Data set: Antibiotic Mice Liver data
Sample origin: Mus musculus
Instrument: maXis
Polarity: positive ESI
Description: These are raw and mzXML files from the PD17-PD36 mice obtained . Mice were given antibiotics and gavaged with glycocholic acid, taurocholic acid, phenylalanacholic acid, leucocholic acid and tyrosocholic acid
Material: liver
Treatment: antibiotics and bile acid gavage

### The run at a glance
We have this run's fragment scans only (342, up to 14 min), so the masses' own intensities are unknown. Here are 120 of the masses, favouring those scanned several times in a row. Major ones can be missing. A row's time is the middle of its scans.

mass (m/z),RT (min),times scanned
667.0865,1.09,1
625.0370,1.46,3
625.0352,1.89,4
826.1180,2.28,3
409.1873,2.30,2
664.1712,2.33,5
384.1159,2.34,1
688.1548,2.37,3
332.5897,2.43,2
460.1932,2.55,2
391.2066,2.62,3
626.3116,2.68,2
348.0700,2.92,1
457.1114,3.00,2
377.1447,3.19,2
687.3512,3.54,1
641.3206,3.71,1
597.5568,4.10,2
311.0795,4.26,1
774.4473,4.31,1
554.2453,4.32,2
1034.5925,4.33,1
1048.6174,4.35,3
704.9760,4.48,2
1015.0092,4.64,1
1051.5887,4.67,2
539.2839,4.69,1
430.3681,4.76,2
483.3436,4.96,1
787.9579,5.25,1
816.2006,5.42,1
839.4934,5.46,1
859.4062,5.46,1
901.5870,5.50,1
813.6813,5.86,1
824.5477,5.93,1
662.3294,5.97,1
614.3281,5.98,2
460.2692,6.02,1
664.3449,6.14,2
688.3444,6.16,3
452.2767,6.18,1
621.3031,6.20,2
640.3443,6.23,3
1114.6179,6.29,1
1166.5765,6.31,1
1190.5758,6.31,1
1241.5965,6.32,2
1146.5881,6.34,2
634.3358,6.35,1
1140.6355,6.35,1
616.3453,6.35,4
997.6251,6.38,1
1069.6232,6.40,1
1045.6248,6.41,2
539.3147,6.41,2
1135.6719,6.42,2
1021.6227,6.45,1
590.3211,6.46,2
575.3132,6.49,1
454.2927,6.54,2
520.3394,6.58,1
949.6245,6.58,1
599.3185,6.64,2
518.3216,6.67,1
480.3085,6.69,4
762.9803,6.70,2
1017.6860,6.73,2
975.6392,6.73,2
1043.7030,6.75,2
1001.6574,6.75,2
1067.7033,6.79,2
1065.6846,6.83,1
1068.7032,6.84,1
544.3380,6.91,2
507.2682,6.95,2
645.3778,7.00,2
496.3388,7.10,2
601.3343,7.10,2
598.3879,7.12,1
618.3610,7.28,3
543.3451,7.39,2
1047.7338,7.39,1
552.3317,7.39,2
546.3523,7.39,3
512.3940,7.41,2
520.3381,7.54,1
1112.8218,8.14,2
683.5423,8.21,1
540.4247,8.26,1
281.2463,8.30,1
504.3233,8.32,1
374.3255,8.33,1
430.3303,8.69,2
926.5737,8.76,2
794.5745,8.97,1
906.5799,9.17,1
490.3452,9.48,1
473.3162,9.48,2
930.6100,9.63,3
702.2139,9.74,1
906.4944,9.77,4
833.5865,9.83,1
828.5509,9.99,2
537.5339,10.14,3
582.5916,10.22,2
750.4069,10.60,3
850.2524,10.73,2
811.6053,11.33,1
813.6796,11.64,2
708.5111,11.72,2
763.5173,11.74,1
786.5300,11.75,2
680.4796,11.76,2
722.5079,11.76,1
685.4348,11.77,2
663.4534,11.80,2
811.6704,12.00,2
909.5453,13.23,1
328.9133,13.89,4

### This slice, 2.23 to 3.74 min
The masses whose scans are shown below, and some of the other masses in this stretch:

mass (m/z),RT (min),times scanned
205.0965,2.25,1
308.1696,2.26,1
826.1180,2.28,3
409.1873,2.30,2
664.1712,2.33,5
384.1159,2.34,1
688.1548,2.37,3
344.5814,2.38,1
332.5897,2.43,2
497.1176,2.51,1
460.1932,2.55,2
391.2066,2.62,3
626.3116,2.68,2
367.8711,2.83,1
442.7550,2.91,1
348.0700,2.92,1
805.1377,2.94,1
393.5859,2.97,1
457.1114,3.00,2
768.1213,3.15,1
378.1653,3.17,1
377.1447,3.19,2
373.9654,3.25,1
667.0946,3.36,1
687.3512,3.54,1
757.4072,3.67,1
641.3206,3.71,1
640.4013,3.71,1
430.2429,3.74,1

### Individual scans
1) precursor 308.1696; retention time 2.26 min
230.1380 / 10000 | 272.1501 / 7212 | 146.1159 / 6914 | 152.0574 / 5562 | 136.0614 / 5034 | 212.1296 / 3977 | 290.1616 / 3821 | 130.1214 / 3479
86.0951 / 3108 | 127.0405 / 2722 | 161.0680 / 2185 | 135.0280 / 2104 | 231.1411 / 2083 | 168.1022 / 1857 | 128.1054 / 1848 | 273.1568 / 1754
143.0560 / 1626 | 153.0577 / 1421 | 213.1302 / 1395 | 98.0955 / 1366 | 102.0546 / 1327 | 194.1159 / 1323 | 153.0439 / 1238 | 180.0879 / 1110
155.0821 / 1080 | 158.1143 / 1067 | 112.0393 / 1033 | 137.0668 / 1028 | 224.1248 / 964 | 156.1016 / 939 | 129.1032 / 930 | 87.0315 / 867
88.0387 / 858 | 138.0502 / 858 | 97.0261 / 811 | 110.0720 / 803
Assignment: Precursor loses C6H10O5 to 146.1159, C6H12O6 to 128.1054. By mass alone: 168.1022 C9H14NO2+, 156.1016 C8H14NO2+, 136.0614 C5H6N5+, 112.0393 C5H6NO2+, 102.0546 C4H8NO2+, 88.0387 C3H6NO2+. Commonly read as 136.0614 (protonated adenine), though other structures fit.

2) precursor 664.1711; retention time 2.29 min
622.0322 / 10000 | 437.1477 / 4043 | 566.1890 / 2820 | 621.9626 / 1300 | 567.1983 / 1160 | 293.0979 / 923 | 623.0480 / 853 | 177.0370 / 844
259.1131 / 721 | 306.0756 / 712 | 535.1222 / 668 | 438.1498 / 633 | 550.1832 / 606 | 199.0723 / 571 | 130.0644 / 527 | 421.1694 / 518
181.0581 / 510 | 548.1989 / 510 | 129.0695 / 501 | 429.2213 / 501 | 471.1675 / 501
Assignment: By mass alone: 130.0644 C9H8N+, 129.0695 C10H9+.

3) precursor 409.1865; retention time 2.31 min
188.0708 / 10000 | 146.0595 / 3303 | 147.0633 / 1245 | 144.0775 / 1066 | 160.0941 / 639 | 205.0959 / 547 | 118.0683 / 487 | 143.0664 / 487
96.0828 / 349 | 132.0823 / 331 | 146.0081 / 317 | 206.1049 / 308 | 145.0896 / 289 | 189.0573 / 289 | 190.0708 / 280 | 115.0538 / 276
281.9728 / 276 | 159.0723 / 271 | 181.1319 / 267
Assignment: Composition C22H25N4O4+; not identified further. (p = 0.99). Class: Indoles and derivatives.
Fragment ions: 146.0595: C9H8NO+ | 188.0708: C11H10NO2+ | 205.0959: C11H13N2O2+

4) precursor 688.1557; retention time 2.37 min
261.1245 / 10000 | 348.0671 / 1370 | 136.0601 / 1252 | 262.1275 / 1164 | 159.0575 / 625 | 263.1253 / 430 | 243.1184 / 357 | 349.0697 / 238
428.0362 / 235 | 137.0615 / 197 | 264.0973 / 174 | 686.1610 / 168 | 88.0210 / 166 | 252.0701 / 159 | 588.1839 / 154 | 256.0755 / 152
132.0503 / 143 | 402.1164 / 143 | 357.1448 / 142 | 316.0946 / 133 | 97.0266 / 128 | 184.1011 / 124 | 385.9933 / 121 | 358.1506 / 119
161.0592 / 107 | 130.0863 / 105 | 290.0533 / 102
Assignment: Best structure, with high confidence: 3'-Dephosphocoenzyme A, CC(C)(COP(=O)(O)OP(=O)(O)OCC1OC(n2cnc3c(N)ncnc32)C(O)C1O)C(O)C(=O)NCCC(=O)NCCS (C21H35N7O13P2S, [M+H]+). (p = 0.96).
Chance of each structure for C21H35N7O13P2S [M+H]+: 0.96 3'-Dephosphocoenzyme A, CC(C)(COP(=O)(O)OP(=O)(O)OCC1OC(n2cnc3c(N)ncnc32)C(O)C1O)C(O)C(=O)NCCC(=O)NCCS | 0.04 none of these
Fragment ions: 136.0601: C4H10NO4+ | 263.1253: C11H15N6O2+

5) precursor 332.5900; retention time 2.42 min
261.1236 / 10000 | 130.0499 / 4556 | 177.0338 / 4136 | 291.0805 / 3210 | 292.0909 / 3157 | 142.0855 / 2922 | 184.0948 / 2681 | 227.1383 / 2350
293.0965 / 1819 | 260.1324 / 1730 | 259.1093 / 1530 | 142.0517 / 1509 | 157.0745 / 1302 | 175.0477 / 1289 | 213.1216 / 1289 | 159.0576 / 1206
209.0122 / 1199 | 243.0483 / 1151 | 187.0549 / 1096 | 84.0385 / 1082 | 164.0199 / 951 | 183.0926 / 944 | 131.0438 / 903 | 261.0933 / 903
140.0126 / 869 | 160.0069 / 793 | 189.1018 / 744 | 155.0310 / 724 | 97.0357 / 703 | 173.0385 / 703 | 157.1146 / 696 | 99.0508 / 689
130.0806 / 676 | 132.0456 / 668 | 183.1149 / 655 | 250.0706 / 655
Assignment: By mass alone: 130.0499 C5H8NO3+.

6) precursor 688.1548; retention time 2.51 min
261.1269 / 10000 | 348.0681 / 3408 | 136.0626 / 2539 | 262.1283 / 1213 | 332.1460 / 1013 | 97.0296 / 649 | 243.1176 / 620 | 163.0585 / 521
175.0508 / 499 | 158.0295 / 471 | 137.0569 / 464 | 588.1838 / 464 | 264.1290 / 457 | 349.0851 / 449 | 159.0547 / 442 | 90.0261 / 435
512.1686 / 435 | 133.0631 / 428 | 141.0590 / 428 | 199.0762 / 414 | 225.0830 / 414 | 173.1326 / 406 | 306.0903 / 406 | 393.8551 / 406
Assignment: Best structure, with high confidence: 3'-Dephosphocoenzyme A, CC(C)(COP(=O)(O)OP(=O)(O)OCC1OC(n2cnc3c(N)ncnc32)C(O)C1O)C(O)C(=O)NCCC(=O)NCCS (C21H35N7O13P2S, [M+H]+). (p = 0.93).
Chance of each structure for C21H35N7O13P2S [M+H]+: 0.93 3'-Dephosphocoenzyme A, CC(C)(COP(=O)(O)OP(=O)(O)OCC1OC(n2cnc3c(N)ncnc32)C(O)C1O)C(O)C(=O)NCCC(=O)NCCS | 0.07 none of these
Fragment ions: 158.0295: C2H8NO7+ | 173.1326: C13H17+

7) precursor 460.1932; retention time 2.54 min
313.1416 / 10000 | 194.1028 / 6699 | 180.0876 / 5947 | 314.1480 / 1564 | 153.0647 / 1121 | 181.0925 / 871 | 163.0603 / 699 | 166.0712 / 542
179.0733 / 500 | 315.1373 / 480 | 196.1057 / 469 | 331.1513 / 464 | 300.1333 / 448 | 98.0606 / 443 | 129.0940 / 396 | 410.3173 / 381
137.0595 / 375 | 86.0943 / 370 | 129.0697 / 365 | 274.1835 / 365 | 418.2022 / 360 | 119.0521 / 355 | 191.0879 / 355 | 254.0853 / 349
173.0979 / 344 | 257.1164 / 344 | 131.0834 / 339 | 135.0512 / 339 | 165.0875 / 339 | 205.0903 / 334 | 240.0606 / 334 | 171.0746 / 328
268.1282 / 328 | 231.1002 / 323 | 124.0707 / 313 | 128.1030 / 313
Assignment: Best structure, with high confidence: 5-methyltetrahydrofolic acid, CN1c2c(nc(N)[nH]c2=O)NCC1CNc1ccc(C(=O)NC(CCC(=O)O)C(=O)O)cc1 (C20H25N7O6, [M+H]+). (p = 0.91).
Chance of each structure for C20H25N7O6 [M+H]+: 0.91 5-methyltetrahydrofolic acid, CN1c2c(nc(N)[nH]c2=O)NCC1CNc1ccc(C(=O)NC(CCC(=O)O)C(=O)O)cc1 | 0.09 none of these
Fragment ions: 98.0606: C5H8NO+ | 180.0876: C7H10N5O+ | 300.1333: C16H18N3O3+ loss of C4H8N4O3 | 313.1416: C17H19N3O3+• | 314.1480: C15H18N6O2+• | 331.1513: C15H19N6O3+ loss of C5H7NO3

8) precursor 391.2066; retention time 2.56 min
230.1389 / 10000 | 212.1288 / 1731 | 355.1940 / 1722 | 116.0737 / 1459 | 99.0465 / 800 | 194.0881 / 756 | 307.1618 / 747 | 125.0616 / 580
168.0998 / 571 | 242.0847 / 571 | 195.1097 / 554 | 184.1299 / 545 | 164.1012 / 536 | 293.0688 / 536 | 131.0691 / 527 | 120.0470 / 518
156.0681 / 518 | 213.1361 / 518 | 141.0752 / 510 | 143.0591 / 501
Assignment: Ion C17H31N2O8+, likely [M+H]+ of C17H30N2O8; structure open. A better scan would help confirm this. (p = 0.87).
Chance of each structure for C17H30N2O8 [M+H]+: 0.16 CC(C)CC(NCC(=O)C(O)C(O)C(O)CO)C(=O)N1CCCC1C(=O)O (in silico) | 0.84 none of these
Fragment ions: 131.0691: C6H11O3+ | 212.1288: C11H18NO3+ loss of C6H13NO5 | 230.1389: C11H20NO4+ loss of C6H11NO4

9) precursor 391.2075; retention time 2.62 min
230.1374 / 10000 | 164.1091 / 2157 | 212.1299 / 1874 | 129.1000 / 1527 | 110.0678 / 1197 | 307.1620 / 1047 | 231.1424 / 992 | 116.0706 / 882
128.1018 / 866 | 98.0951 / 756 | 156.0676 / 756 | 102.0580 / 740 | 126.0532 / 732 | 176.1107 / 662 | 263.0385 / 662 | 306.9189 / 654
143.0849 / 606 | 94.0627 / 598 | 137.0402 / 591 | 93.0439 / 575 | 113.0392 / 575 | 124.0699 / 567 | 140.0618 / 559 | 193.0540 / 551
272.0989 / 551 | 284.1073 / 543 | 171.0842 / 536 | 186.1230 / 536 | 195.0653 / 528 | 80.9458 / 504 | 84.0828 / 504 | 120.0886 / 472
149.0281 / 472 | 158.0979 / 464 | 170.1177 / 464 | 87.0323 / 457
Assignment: Ion C17H31N2O8+, likely [M+H]+ of C17H30N2O8; structure open. (p = 0.86). Class: Carboxylic acids and derivatives. A better scan would help confirm this.
Chance of each structure for C17H30N2O8 [M+H]+: 0.14 CC(C)CC(NCC(=O)C(O)C(O)C(O)CO)C(=O)N1CCCC1C(=O)O (in silico) | 0.86 none of these
Fragment ions: 93.0439: C5H5N2+ | 113.0392: C9H5+ | 116.0706: C5H10NO2+ | 143.0849: C11H11+ | 170.1177: C9H16NO2+ | 195.0653: C10H11O4+ | 212.1299: C14H16N2+• | 230.1374: C11H20NO4+ loss of C6H11NO4

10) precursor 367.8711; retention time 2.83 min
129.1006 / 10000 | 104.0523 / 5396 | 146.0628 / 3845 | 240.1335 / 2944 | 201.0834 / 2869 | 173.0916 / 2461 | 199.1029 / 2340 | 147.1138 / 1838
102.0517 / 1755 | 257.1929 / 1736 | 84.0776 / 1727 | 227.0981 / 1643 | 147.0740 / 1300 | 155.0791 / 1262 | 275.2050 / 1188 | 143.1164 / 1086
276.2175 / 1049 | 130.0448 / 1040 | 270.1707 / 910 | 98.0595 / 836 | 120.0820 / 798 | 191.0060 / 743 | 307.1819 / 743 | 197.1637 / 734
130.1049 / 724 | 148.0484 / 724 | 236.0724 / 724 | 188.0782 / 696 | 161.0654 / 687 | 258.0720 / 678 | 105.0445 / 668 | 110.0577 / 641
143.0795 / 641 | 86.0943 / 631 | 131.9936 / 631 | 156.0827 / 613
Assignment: By mass alone: 105.0445 C6H5N2+.

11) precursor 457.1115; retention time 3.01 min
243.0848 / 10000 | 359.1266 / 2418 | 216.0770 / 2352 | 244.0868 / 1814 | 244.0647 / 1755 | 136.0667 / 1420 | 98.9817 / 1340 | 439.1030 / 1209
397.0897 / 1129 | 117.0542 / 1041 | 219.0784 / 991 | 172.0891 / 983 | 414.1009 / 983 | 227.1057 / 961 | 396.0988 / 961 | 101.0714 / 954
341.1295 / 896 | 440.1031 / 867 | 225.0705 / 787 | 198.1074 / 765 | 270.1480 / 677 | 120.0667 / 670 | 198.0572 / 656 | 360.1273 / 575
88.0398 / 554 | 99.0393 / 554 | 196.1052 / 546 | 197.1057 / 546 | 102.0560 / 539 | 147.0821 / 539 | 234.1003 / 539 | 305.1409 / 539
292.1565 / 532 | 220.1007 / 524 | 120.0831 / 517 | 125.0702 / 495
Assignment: [M+H]+ of C17H21N4O9P; best candidate, uncertain: flavin mononucleotide, Cc1cc2nc3c(O)nc(=O)nc-3n(CC(O)C(O)C(O)COP(=O)(O)O)c2cc1C. (p = 0.58). Class: Pteridines and derivatives.
Chance of each structure for C17H21N4O9P [M+H]+: 0.58 flavin mononucleotide, Cc1cc2nc3c(O)nc(=O)nc-3n(CC(O)C(O)C(O)COP(=O)(O)O)c2cc1C | 0.15 Cc1ccc2c(nc3c(=O)[nH]c(=O)nc-3n2CC(O)C(O)C(O)COP(=O)(O)O)c1C | 0.10 Cc1cc2nc3c(=O)[nH]c(=O)nc-3n(CC(O)C(OP(=O)(O)O)C(O)CO)c2cc1C | 0.07 Cc1cc2nc3c(=O)[nH]c(=O)nc-3n(CC(O)C(O)C(CO)OP(=O)(O)O)c2cc1C | 0.03 Cc1cc2nc3c(=O)[nH]c(=O)nc-3n(CC(OP(=O)(O)O)C(O)C(O)CO)c2cc1C | 0.07 none of these
Fragment ions: 88.0398: C3H6NO2+ | 101.0714: C4H9N2O+ | 117.0542: C5H9O3+ | 125.0702: C6H9N2O+ | 198.1074: C5H16N3O5+ | 216.0770: C11H10N3O2+ | 234.1003: C8H17N3O3P+ | 243.0848: C5H16N4O5P+ | 397.0897: C15H18N4O7P+ loss of C2H4O2

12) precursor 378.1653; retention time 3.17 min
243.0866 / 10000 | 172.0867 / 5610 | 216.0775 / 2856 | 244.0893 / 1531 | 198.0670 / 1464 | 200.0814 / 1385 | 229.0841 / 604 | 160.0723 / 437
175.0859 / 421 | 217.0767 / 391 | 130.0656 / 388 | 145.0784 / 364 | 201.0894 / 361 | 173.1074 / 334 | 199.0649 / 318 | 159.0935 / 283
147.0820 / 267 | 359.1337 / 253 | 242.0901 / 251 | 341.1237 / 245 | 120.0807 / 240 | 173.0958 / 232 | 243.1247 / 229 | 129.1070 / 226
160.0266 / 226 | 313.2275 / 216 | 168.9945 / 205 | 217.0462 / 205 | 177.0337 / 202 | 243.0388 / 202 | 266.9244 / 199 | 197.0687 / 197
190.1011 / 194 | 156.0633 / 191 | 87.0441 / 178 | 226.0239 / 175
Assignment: By mass alone: 172.0867 C10H10N3+. Candidate ion formulas, none certain: C18H24N3O6+ 0.48.

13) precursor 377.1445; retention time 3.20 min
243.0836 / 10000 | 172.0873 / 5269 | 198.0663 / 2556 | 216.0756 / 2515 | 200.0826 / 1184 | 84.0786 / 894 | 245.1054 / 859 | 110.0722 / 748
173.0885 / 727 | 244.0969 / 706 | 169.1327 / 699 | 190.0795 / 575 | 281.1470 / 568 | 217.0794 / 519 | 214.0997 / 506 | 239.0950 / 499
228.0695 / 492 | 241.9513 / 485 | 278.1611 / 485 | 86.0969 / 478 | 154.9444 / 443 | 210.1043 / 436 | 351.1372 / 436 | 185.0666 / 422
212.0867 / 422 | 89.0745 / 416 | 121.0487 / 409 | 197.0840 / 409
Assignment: [M+H]+ of C17H20N4O6, probably Riboflavin, Cc1cc2nc3c(=O)[nH]c(=O)nc-3n(CC(O)C(O)C(O)CO)c2cc1C. (p = 0.88).
Chance of each structure for C17H20N4O6 [M+H]+: 0.88 Riboflavin, Cc1cc2nc3c(=O)[nH]c(=O)nc-3n(CC(O)C(O)C(O)CO)c2cc1C | 0.12 none of these
Fragment ions: 86.0969: C5H12N+ | 121.0487: C4H9O4+ | 169.1327: C9H17N2O+ | 172.0873: C10H10N3+ | 185.0666: C6H9N4O3+ loss of C11H12O3 | 198.0663: C11H8N3O+ loss of C6H13NO5 | 200.0826: C13H12O2+• | 212.0867: C5H14N3O6+ loss of C12H7N | 216.0756: C11H10N3O2+ loss of C6H11NO4 | 244.0969: C14H14NO3+ loss of C3H7N3O3

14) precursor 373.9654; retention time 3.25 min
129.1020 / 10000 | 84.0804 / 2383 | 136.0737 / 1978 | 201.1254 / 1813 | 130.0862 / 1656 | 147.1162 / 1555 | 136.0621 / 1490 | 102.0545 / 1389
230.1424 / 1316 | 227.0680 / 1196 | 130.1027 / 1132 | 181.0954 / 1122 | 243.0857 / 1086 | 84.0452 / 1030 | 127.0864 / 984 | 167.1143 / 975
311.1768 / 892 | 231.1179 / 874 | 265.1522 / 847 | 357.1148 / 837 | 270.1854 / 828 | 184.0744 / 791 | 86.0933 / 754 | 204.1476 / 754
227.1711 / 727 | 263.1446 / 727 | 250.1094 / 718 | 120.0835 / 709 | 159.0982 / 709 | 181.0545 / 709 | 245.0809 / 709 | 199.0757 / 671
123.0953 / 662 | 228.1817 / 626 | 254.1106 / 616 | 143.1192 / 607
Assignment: By mass alone: 147.1162 C11H15+, 130.0862 C6H12NO2+, 129.1020 C6H13N2O+, 127.0864 C6H11N2O+, 102.0545 C4H8NO2+, 84.0804 C5H10N+. Commonly read as 84.0804 (lysine or pipecolate immonium), though other structures fit.

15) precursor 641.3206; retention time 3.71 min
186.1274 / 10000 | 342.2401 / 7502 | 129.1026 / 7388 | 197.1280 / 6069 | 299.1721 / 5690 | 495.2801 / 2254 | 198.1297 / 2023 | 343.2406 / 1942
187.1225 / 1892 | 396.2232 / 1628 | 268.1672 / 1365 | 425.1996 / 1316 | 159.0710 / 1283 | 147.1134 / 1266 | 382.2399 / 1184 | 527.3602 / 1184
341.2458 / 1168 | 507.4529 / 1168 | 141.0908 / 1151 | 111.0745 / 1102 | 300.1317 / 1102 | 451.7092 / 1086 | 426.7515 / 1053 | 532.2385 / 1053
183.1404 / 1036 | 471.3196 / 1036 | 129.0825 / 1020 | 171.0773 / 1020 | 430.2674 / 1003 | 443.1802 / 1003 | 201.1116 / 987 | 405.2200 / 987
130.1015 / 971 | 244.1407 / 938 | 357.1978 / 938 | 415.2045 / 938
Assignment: By mass alone: 141.0908 C8H13O2+, 129.1026 C6H13N2O+.

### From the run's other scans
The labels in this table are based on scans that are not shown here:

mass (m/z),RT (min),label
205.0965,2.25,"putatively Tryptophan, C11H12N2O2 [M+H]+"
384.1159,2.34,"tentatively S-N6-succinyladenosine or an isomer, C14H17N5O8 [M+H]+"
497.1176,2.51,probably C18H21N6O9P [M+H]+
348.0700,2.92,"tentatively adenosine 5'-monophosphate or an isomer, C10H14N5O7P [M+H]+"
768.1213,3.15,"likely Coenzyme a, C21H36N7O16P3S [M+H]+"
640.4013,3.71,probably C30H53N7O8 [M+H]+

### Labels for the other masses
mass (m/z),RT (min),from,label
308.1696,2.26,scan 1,unknown
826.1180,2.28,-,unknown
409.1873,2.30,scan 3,C22H25N4O4+
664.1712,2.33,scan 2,unknown
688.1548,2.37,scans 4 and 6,"3'-Dephosphocoenzyme A, C21H35N7O13P2S [M+H]+"
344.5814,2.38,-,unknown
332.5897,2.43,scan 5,unknown
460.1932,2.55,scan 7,"5-methyltetrahydrofolic acid, C20H25N7O6 [M+H]+"
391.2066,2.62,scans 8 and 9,probably C17H30N2O8 [M+H]+
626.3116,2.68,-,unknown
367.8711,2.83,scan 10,unknown
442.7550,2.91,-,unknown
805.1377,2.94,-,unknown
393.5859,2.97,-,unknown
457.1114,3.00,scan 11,"tentatively flavin mononucleotide, C17H21N4O9P [M+H]+"
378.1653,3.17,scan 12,unknown
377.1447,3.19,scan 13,"likely Riboflavin, C17H20N4O6 [M+H]+"
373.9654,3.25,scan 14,unknown
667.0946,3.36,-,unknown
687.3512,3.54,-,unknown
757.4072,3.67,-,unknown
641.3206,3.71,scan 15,unknown
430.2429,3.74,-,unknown